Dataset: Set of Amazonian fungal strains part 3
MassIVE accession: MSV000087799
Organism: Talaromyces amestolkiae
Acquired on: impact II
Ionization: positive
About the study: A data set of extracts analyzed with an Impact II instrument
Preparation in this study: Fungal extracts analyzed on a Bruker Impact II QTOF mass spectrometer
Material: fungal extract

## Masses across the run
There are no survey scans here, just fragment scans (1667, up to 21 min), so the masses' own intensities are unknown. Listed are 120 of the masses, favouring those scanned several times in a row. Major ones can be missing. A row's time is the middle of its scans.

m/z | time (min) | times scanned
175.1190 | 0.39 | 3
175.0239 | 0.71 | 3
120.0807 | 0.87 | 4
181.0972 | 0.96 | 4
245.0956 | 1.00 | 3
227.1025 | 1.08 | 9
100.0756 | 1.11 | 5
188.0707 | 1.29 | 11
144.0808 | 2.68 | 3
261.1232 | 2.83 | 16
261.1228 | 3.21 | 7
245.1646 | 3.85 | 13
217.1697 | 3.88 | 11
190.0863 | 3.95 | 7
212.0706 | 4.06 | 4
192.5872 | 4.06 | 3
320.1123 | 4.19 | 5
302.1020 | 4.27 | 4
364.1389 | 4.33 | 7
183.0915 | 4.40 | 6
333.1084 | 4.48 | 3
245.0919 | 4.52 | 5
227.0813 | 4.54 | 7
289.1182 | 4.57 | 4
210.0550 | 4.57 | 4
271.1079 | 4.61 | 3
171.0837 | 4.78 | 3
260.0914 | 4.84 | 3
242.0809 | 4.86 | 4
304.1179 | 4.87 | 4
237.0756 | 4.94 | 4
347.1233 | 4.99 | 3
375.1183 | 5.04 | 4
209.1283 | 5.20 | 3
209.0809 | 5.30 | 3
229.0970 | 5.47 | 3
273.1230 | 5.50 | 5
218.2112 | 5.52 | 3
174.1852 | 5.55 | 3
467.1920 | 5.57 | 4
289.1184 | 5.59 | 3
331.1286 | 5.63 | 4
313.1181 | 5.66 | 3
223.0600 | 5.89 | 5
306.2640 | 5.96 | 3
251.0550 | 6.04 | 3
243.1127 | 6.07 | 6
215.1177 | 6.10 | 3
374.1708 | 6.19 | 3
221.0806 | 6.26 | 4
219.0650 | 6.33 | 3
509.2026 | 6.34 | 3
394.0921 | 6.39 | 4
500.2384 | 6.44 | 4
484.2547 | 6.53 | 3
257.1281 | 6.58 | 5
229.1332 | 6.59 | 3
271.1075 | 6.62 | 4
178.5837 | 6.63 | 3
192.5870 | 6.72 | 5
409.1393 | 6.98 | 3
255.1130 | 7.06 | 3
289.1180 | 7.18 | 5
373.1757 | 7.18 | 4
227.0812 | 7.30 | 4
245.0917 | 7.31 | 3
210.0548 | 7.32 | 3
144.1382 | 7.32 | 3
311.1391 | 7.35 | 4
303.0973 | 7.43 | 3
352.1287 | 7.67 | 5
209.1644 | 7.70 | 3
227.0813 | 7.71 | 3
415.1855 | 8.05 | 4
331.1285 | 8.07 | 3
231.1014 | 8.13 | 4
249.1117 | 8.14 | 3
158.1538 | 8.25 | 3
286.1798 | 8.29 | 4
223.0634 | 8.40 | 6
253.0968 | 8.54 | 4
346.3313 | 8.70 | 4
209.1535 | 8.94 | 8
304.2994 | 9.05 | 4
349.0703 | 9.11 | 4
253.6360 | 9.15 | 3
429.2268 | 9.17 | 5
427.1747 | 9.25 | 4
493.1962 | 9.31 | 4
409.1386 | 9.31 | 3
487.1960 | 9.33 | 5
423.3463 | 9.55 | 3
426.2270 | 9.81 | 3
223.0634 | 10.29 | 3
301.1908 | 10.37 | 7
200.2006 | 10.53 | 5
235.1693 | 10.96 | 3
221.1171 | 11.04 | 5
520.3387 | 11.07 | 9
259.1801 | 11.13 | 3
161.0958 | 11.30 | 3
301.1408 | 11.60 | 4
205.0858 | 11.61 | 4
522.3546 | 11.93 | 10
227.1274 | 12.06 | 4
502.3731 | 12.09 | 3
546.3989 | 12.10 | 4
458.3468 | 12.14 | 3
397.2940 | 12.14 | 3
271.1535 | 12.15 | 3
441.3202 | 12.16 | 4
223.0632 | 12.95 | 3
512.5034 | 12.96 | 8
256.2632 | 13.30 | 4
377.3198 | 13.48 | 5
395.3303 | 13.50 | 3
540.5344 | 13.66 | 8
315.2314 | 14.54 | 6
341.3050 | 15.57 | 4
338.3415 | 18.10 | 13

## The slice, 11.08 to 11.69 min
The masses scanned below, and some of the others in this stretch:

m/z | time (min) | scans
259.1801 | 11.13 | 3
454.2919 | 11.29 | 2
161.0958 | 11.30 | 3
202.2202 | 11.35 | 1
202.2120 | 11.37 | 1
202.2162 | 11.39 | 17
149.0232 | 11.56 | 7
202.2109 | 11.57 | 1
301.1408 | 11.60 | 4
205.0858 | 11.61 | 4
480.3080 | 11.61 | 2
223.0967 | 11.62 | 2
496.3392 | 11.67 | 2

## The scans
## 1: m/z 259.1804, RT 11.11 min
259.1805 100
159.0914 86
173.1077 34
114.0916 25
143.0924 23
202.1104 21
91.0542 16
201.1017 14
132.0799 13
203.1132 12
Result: Ion formula probably C16H23N2O+.
Annotated peaks:
259.1805 = C16H23N2O+ precursor
202.1104 = C12H14N2O+•
201.1017 = C12H13N2O+ (C4H10 lost)
173.1077 = C11H13N2+ (C5H10O lost)
159.0914 = C10H11N2+ (C6H12O lost)
132.0799 = C9H10N+ (C7H13NO lost)
114.0916 = C6H12NO+ (C10H11N lost)
91.0542 = C7H7+ (C9H16N2O lost)

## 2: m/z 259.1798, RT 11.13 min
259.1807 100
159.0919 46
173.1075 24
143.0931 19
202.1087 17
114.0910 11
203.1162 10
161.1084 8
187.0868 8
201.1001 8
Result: Ion formula probably C16H23N2O+.
Annotated peaks:
259.1807 = C16H23N2O+ precursor
187.0868 = C11H11N2O+ (C5H12 lost)
173.1075 = C11H13N2+ (C5H10O lost)
161.1084 = C10H13N2+ (C6H10O lost)
159.0919 = C10H11N2+ (C6H12O lost)
114.0910 = C6H12NO+ (C10H11N lost)

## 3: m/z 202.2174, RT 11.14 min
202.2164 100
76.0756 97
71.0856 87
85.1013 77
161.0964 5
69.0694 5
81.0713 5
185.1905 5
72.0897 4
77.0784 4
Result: C12H28NO+; most likely C12H27NO as [M+H]+. No structure assigned.
Annotated peaks:
202.2164 = C12H28NO+ precursor
185.1905 = C12H25O+ (NH3 lost)
85.1013 = C6H13+ (C6H15NO lost)
76.0756 = C3H10NO+ (C9H18 lost)
71.0856 = C5H11+ (C7H17NO lost)
69.0694 = C5H9+

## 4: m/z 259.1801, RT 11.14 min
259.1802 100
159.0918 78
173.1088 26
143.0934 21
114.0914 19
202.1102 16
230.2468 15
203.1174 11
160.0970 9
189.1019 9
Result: Ion formula probably C16H23N2O+.
Annotated peaks:
259.1802 = C16H23N2O+ precursor
203.1174 = C12H15N2O+ (C4H8 lost)
202.1102 = C12H14N2O+•
189.1019 = C11H13N2O+ (C5H10 lost)
159.0918 = C10H11N2+ (C6H12O lost)
114.0914 = C6H12NO+ (C10H11N lost)

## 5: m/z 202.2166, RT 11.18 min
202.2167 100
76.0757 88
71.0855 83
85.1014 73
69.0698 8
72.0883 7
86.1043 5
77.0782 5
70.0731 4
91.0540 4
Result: C12H28NO+; most likely C12H27NO as [M+H]+. No structure assigned.
Annotated peaks:
202.2167 = C12H28NO+ precursor
85.1014 = C6H13+ (C6H15NO lost)
76.0757 = C3H10NO+ (C9H18 lost)
71.0855 = C5H11+ (C7H17NO lost)
69.0698 = C5H9+

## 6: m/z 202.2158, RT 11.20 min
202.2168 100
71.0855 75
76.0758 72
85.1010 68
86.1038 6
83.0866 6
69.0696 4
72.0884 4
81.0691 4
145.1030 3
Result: C12H28NO+; most likely C12H27NO as [M+H]+. No structure assigned.
Annotated peaks:
202.2168 = C12H28NO+ precursor
85.1010 = C6H13+ (C6H15NO lost)
83.0866 = C6H11+
81.0691 = C6H9+
76.0758 = C3H10NO+ (C9H18 lost)
71.0855 = C5H11+ (C7H17NO lost)
69.0696 = C5H9+

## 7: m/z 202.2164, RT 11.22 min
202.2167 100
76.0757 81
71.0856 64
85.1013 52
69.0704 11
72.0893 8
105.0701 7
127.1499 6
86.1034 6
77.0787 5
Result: C12H28NO+; most likely C12H27NO as [M+H]+. No structure assigned.
Annotated peaks:
202.2167 = C12H28NO+ precursor
85.1013 = C6H13+ (C6H15NO lost)
76.0757 = C3H10NO+ (C9H18 lost)
71.0856 = C5H11+ (C7H17NO lost)
69.0704 = C5H9+

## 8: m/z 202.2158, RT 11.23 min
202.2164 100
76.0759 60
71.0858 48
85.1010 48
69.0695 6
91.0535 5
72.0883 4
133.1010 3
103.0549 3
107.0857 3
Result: C12H28NO+; most likely C12H27NO as [M+H]+. No structure assigned.
Annotated peaks:
202.2164 = C12H28NO+ precursor
85.1010 = C6H13+ (C6H15NO lost)
76.0759 = C3H10NO+ (C9H18 lost)
71.0858 = C5H11+ (C7H17NO lost)
69.0695 = C5H9+

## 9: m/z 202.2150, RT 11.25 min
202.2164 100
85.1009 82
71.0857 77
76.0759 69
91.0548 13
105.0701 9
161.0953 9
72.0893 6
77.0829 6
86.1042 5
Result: C12H28NO+; most likely C12H27NO as [M+H]+. No structure assigned.
Annotated peaks:
202.2164 = C12H28NO+ precursor
85.1009 = C6H13+ (C6H15NO lost)
76.0759 = C3H10NO+ (C9H18 lost)
71.0857 = C5H11+ (C7H17NO lost)

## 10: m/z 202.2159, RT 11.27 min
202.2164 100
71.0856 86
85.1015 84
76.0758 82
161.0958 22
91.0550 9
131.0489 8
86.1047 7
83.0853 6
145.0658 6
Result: C12H28NO+; most likely C12H27NO as [M+H]+. No structure assigned.
Annotated peaks:
202.2164 = C12H28NO+ precursor
85.1015 = C6H13+ (C6H15NO lost)
83.0853 = C6H11+
76.0758 = C3H10NO+ (C9H18 lost)
71.0856 = C5H11+ (C7H17NO lost)

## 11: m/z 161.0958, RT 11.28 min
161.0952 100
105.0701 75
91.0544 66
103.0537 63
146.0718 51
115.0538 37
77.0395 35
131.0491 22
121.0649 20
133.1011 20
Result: The ion is C11H13O+.
Annotated peaks:
161.0952 = C11H13O+ precursor
146.0718 = C10H10O+•
133.1011 = C10H13+ (CO lost)
131.0491 = C9H7O+ (C2H6 lost)
121.0649 = C8H9O+ (C3H4 lost)
115.0538 = C9H7+ (C2H6O lost)
105.0701 = C8H9+ (C3H4O lost)
103.0537 = C8H7+ (C3H6O lost)
91.0544 = C7H7+ (C4H6O lost)
77.0395 = C6H5+ (C5H8O lost)

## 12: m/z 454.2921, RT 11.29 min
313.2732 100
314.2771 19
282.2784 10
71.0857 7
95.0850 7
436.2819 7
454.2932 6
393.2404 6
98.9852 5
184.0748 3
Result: Fragments are those of a lysophosphatidylethanolamine. Mass fits LPE 16:0, C21H44NO7P, as [M+H]+. Branching and the place of the chain on the backbone are not determined.
Annotated peaks:
454.2932 = C21H45NO7P+ precursor
436.2819 = C21H43NO6P+ (H2O lost)
393.2404 = C19H38O6P+ (C2H7NO lost)
313.2732 = C19H37O3+ (C2H8NO4P lost)
282.2784 = C18H36NO+ (C3H9O6P lost)
98.9852 = H4O4P+
95.0850 = C7H11+
71.0857 = C5H11+

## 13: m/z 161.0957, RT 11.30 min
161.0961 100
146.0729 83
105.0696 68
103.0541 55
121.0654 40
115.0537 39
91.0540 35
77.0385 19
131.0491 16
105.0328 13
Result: The ion is C11H13O+.
Annotated peaks:
161.0961 = C11H13O+ precursor
146.0729 = C10H10O+•
131.0491 = C9H7O+ (C2H6 lost)
121.0654 = C8H9O+ (C3H4 lost)
115.0537 = C9H7+ (C2H6O lost)
105.0696 = C8H9+ (C3H4O lost)
105.0328 = C7H5O+ (C4H8 lost)
103.0541 = C8H7+ (C3H6O lost)
91.0540 = C7H7+ (C4H6O lost)
77.0385 = C6H5+ (C5H8O lost)

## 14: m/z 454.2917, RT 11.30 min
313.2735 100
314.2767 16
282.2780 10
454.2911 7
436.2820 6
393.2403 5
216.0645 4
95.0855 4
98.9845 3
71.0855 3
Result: Fragments are those of a lysophosphatidylethanolamine. Mass fits LPE 16:0, C21H44NO7P, as [M+H]+. The spectrum gives chain length, not branching or attachment site.
Annotated peaks:
454.2911 = C21H45NO7P+ precursor
436.2820 = C21H43NO6P+ (H2O lost)
393.2403 = C19H38O6P+ (C2H7NO lost)
313.2735 = C19H37O3+ (C2H8NO4P lost)
282.2780 = C18H36NO+ (C3H9O6P lost)

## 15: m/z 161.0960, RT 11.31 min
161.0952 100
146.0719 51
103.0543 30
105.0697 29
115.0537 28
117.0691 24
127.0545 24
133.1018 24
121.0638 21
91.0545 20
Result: The ion is C11H13O+.
Annotated peaks:
161.0952 = C11H13O+ precursor
146.0719 = C10H10O+•
133.1018 = C10H13+ (CO lost)
127.0545 = C10H7+
117.0691 = C9H9+ (C2H4O lost)
115.0537 = C9H7+ (C2H6O lost)
105.0697 = C8H9+ (C3H4O lost)
103.0543 = C8H7+ (C3H6O lost)
91.0545 = C7H7+ (C4H6O lost)

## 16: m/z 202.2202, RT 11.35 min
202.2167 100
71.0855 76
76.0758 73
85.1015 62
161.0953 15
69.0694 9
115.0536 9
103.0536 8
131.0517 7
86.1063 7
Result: Unassigned.

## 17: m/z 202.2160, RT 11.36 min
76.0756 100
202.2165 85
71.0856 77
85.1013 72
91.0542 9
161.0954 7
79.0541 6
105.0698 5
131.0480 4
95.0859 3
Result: C12H28NO+; most likely C12H27NO as [M+H]+. No structure assigned.
Annotated peaks:
202.2165 = C12H28NO+ precursor
85.1013 = C6H13+ (C6H15NO lost)
76.0756 = C3H10NO+ (C9H18 lost)
71.0856 = C5H11+ (C7H17NO lost)

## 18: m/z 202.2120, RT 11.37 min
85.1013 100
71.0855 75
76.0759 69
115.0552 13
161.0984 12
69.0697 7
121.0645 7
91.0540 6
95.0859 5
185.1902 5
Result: Unknown.

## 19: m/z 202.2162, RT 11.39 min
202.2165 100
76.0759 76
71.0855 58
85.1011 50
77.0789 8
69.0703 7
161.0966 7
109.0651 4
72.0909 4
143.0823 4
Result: C12H28NO+; most likely C12H27NO as [M+H]+. No structure assigned.
Annotated peaks:
202.2165 = C12H28NO+ precursor
85.1011 = C6H13+ (C6H15NO lost)
76.0759 = C3H10NO+ (C9H18 lost)
71.0855 = C5H11+ (C7H17NO lost)
69.0703 = C5H9+

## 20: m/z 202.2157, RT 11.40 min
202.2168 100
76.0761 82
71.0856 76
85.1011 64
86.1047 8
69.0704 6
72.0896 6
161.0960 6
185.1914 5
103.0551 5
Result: C12H28NO+; most likely C12H27NO as [M+H]+. No structure assigned.
Annotated peaks:
202.2168 = C12H28NO+ precursor
85.1011 = C6H13+ (C6H15NO lost)
76.0761 = C3H10NO+ (C9H18 lost)
71.0856 = C5H11+ (C7H17NO lost)
69.0704 = C5H9+

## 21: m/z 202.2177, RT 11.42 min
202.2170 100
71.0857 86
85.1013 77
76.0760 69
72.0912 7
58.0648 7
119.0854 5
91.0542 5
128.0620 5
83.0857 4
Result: C12H28NO+; most likely C12H27NO as [M+H]+. No structure assigned.
Annotated peaks:
202.2170 = C12H28NO+ precursor
85.1013 = C6H13+ (C6H15NO lost)
83.0857 = C6H11+
76.0760 = C3H10NO+ (C9H18 lost)
71.0857 = C5H11+ (C7H17NO lost)
58.0648 = C3H8N+ (C9H20O lost)

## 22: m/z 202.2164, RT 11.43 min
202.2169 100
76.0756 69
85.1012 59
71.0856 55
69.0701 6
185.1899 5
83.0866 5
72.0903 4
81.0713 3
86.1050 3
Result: C12H28NO+; most likely C12H27NO as [M+H]+. No structure assigned.
Annotated peaks:
202.2169 = C12H28NO+ precursor
185.1899 = C12H25O+ (NH3 lost)
85.1012 = C6H13+ (C6H15NO lost)
76.0756 = C3H10NO+ (C9H18 lost)
71.0856 = C5H11+ (C7H17NO lost)
69.0701 = C5H9+

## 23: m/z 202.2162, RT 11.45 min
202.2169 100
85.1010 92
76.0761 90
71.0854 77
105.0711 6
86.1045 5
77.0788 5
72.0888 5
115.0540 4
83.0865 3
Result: C12H28NO+; most likely C12H27NO as [M+H]+. No structure assigned.
Annotated peaks:
202.2169 = C12H28NO+ precursor
85.1010 = C6H13+ (C6H15NO lost)
76.0761 = C3H10NO+ (C9H18 lost)
71.0854 = C5H11+ (C7H17NO lost)

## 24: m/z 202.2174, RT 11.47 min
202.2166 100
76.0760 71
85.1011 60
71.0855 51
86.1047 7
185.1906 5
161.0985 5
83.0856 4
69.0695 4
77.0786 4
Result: C12H28NO+; most likely C12H27NO as [M+H]+. No structure assigned.
Annotated peaks:
202.2166 = C12H28NO+ precursor
185.1906 = C12H25O+ (NH3 lost)
85.1011 = C6H13+ (C6H15NO lost)
83.0856 = C6H11+
76.0760 = C3H10NO+ (C9H18 lost)
71.0855 = C5H11+ (C7H17NO lost)
69.0695 = C5H9+

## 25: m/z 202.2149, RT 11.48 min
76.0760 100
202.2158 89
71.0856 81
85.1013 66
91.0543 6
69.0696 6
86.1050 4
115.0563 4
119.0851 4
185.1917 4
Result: C12H28NO+; most likely C12H27NO as [M+H]+. No structure assigned.
Annotated peaks:
202.2158 = C12H28NO+ precursor
85.1013 = C6H13+ (C6H15NO lost)
76.0760 = C3H10NO+ (C9H18 lost)
71.0856 = C5H11+ (C7H17NO lost)
69.0696 = C5H9+

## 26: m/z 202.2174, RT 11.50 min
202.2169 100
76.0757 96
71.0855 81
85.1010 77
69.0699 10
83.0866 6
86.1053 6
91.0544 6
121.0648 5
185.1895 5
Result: C12H28NO+; most likely C12H27NO as [M+H]+. No structure assigned.
Annotated peaks:
202.2169 = C12H28NO+ precursor
185.1895 = C12H25O+ (NH3 lost)
85.1010 = C6H13+ (C6H15NO lost)
76.0757 = C3H10NO+ (C9H18 lost)
71.0855 = C5H11+ (C7H17NO lost)
69.0699 = C5H9+

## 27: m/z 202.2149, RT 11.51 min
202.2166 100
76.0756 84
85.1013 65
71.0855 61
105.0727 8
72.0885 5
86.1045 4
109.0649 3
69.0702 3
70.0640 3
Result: C12H28NO+; most likely C12H27NO as [M+H]+. No structure assigned.
Annotated peaks:
202.2166 = C12H28NO+ precursor
85.1013 = C6H13+ (C6H15NO lost)
76.0756 = C3H10NO+ (C9H18 lost)
71.0855 = C5H11+ (C7H17NO lost)

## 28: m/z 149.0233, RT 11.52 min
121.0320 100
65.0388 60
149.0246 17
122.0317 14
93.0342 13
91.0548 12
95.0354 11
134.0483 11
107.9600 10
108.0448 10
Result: The ion is C8H5O3+.

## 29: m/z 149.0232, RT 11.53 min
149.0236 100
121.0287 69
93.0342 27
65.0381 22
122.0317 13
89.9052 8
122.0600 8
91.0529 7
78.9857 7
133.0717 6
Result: The ion is C8H5O3+.
Annotated peaks:
149.0236 = C8H5O3+ precursor
121.0287 = C7H5O2+ (CO lost)
93.0342 = C6H5O+ (C2O2 lost)
65.0381 = C5H5+ (C3O3 lost)

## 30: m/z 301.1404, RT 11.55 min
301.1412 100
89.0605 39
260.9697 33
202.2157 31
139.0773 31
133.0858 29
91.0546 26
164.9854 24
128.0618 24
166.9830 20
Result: By mass alone: 91.0546 C7H7+, 89.0605 C4H9O2+. Often a marker: 91.0546 (benzyl or tropylium), 89.0605 (polyethylene glycol unit); isomers are possible.

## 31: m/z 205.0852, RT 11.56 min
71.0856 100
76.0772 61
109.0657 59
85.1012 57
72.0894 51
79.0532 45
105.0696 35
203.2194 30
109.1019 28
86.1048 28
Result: Ion formula probably C12H13O3+.

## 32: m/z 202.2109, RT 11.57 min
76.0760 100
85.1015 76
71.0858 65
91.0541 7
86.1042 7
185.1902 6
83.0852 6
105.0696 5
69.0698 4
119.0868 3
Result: Not annotated.

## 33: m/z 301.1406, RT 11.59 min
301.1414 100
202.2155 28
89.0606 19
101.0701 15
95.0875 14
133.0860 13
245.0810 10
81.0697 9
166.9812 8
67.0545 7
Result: Ion formula probably C16H22NaO4+.

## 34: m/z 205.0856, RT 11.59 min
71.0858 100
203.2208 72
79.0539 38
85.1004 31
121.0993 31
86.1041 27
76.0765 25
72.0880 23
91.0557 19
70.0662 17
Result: By mass alone: 79.0539 C6H7+, 76.0765 C3H10NO+, 71.0858 C5H11+.

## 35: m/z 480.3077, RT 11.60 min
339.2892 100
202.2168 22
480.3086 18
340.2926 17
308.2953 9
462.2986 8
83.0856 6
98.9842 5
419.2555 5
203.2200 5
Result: Lipid: LPE 18:1 (C23H46NO7P, [M+H]+). The chain is known only by its carbons and double bonds.
Annotated peaks:
480.3086 = C23H47NO7P+ precursor
462.2986 = C23H45NO6P+ (H2O lost)
419.2555 = C21H40O6P+ (C2H7NO lost)
339.2892 = C21H39O3+ (C2H8NO4P lost)
308.2953 = C20H38NO+ (C3H9O6P lost)
202.2168 = C12H28NO+
98.9842 = H4O4P+
83.0856 = C6H11+

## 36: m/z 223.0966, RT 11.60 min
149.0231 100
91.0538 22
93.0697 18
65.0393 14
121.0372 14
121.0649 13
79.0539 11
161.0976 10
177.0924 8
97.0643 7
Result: C12H15O4+; most likely C12H14O4 as [M+H]+. No structure assigned.
Annotated peaks:
149.0231 = C8H5O3+ (C4H10O lost)
121.0649 = C8H9O+ (C4H6O3 lost)
97.0643 = C6H9O+ (C6H6O3 lost)
93.0697 = C7H9+ (C5H6O4 lost)
91.0538 = C7H7+ (C5H8O4 lost)
79.0539 = C6H7+ (C6H8O4 lost)
65.0393 = C5H5+ (C7H10O4 lost)
Chance of each structure for C12H14O4 [M+H]+:
26% Diethyl phthalate, CCOC(=O)c1ccccc1C(=O)OCC
5% Monobutyl phthalate, CCCCOC(=O)c1ccccc1C(=O)O
69% other

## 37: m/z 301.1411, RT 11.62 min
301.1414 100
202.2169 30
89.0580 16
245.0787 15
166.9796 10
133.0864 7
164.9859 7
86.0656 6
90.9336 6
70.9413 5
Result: Ion formula probably C16H22NaO4+. This scan alone may not settle the call.

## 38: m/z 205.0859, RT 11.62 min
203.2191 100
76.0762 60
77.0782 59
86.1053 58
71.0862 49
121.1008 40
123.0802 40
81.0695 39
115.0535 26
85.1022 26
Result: Ion formula probably C12H13O3+. This scan alone may not settle the call. Much of the strong signal is not assigned to this ion.

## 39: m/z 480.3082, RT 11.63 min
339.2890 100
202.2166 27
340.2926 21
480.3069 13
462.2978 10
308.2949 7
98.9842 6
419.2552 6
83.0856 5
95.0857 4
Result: Fragments are those of a lysophosphatidylethanolamine. Mass fits LPE 18:1, C23H46NO7P, as [M+H]+.
Annotated peaks:
480.3069 = C23H47NO7P+ precursor
462.2978 = C23H45NO6P+ (H2O lost)
419.2552 = C21H40O6P+ (C2H7NO lost)
339.2890 = C21H39O3+ (C2H8NO4P lost)
308.2949 = C20H38NO+ (C3H9O6P lost)
202.2166 = C12H28NO+
98.9842 = H4O4P+
95.0857 = C7H11+
83.0856 = C6H11+

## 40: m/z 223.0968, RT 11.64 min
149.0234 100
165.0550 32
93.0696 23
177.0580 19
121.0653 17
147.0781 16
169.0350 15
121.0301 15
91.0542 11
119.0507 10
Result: C12H15O4+; most likely C12H14O4 as [M+H]+. No structure assigned.
Annotated peaks:
165.0550 = C9H9O3+ (C3H6O lost)
149.0234 = C8H5O3+ (C4H10O lost)
121.0653 = C8H9O+ (C4H6O3 lost)
93.0696 = C7H9+ (C5H6O4 lost)
91.0542 = C7H7+ (C5H8O4 lost)
Chance of each structure for C12H14O4 [M+H]+:
35% Diethyl phthalate, CCOC(=O)c1ccccc1C(=O)OCC
12% Monobutyl phthalate, CCCCOC(=O)c1ccccc1C(=O)O
53% other

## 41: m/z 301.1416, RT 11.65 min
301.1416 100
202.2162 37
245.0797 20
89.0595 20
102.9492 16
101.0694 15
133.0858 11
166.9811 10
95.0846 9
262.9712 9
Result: Neutral losses: C4H8 to 245.0797. By mass alone: 89.0595 C4H9O2+. Often a marker: 89.0595 (polyethylene glycol unit); isomers are possible.

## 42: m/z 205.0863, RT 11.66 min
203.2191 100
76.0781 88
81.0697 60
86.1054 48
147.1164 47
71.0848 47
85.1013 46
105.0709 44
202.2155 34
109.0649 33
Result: Ion formula probably C12H13O3+. This scan alone may not settle the call. Much of the strong signal is not assigned to this ion.

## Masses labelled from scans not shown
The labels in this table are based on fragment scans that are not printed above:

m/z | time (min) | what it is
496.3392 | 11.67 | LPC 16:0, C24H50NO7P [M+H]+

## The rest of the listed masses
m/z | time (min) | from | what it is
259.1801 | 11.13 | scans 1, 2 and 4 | tentatively C16H23N2O+
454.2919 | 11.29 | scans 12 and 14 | LPE 16:0, C21H44NO7P [M+H]+
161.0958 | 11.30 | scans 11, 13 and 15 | C11H13O+
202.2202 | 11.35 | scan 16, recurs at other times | not assigned (perhaps background, or a peak's tail)
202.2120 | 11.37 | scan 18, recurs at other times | not assigned (perhaps background, or a peak's tail)
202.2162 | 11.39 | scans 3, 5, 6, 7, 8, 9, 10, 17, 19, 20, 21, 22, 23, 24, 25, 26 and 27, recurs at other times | probably C12H27NO [M+H]+ (perhaps background, or a peak's tail)
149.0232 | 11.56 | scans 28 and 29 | probably C8H5O3+
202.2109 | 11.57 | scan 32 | not assigned
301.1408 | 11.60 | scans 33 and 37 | tentatively C16H22NaO4+
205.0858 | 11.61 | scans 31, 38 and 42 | tentatively C12H13O3+
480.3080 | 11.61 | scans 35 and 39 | LPE 18:1, C23H46NO7P [M+H]+
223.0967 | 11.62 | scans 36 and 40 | probably C12H14O4 [M+H]+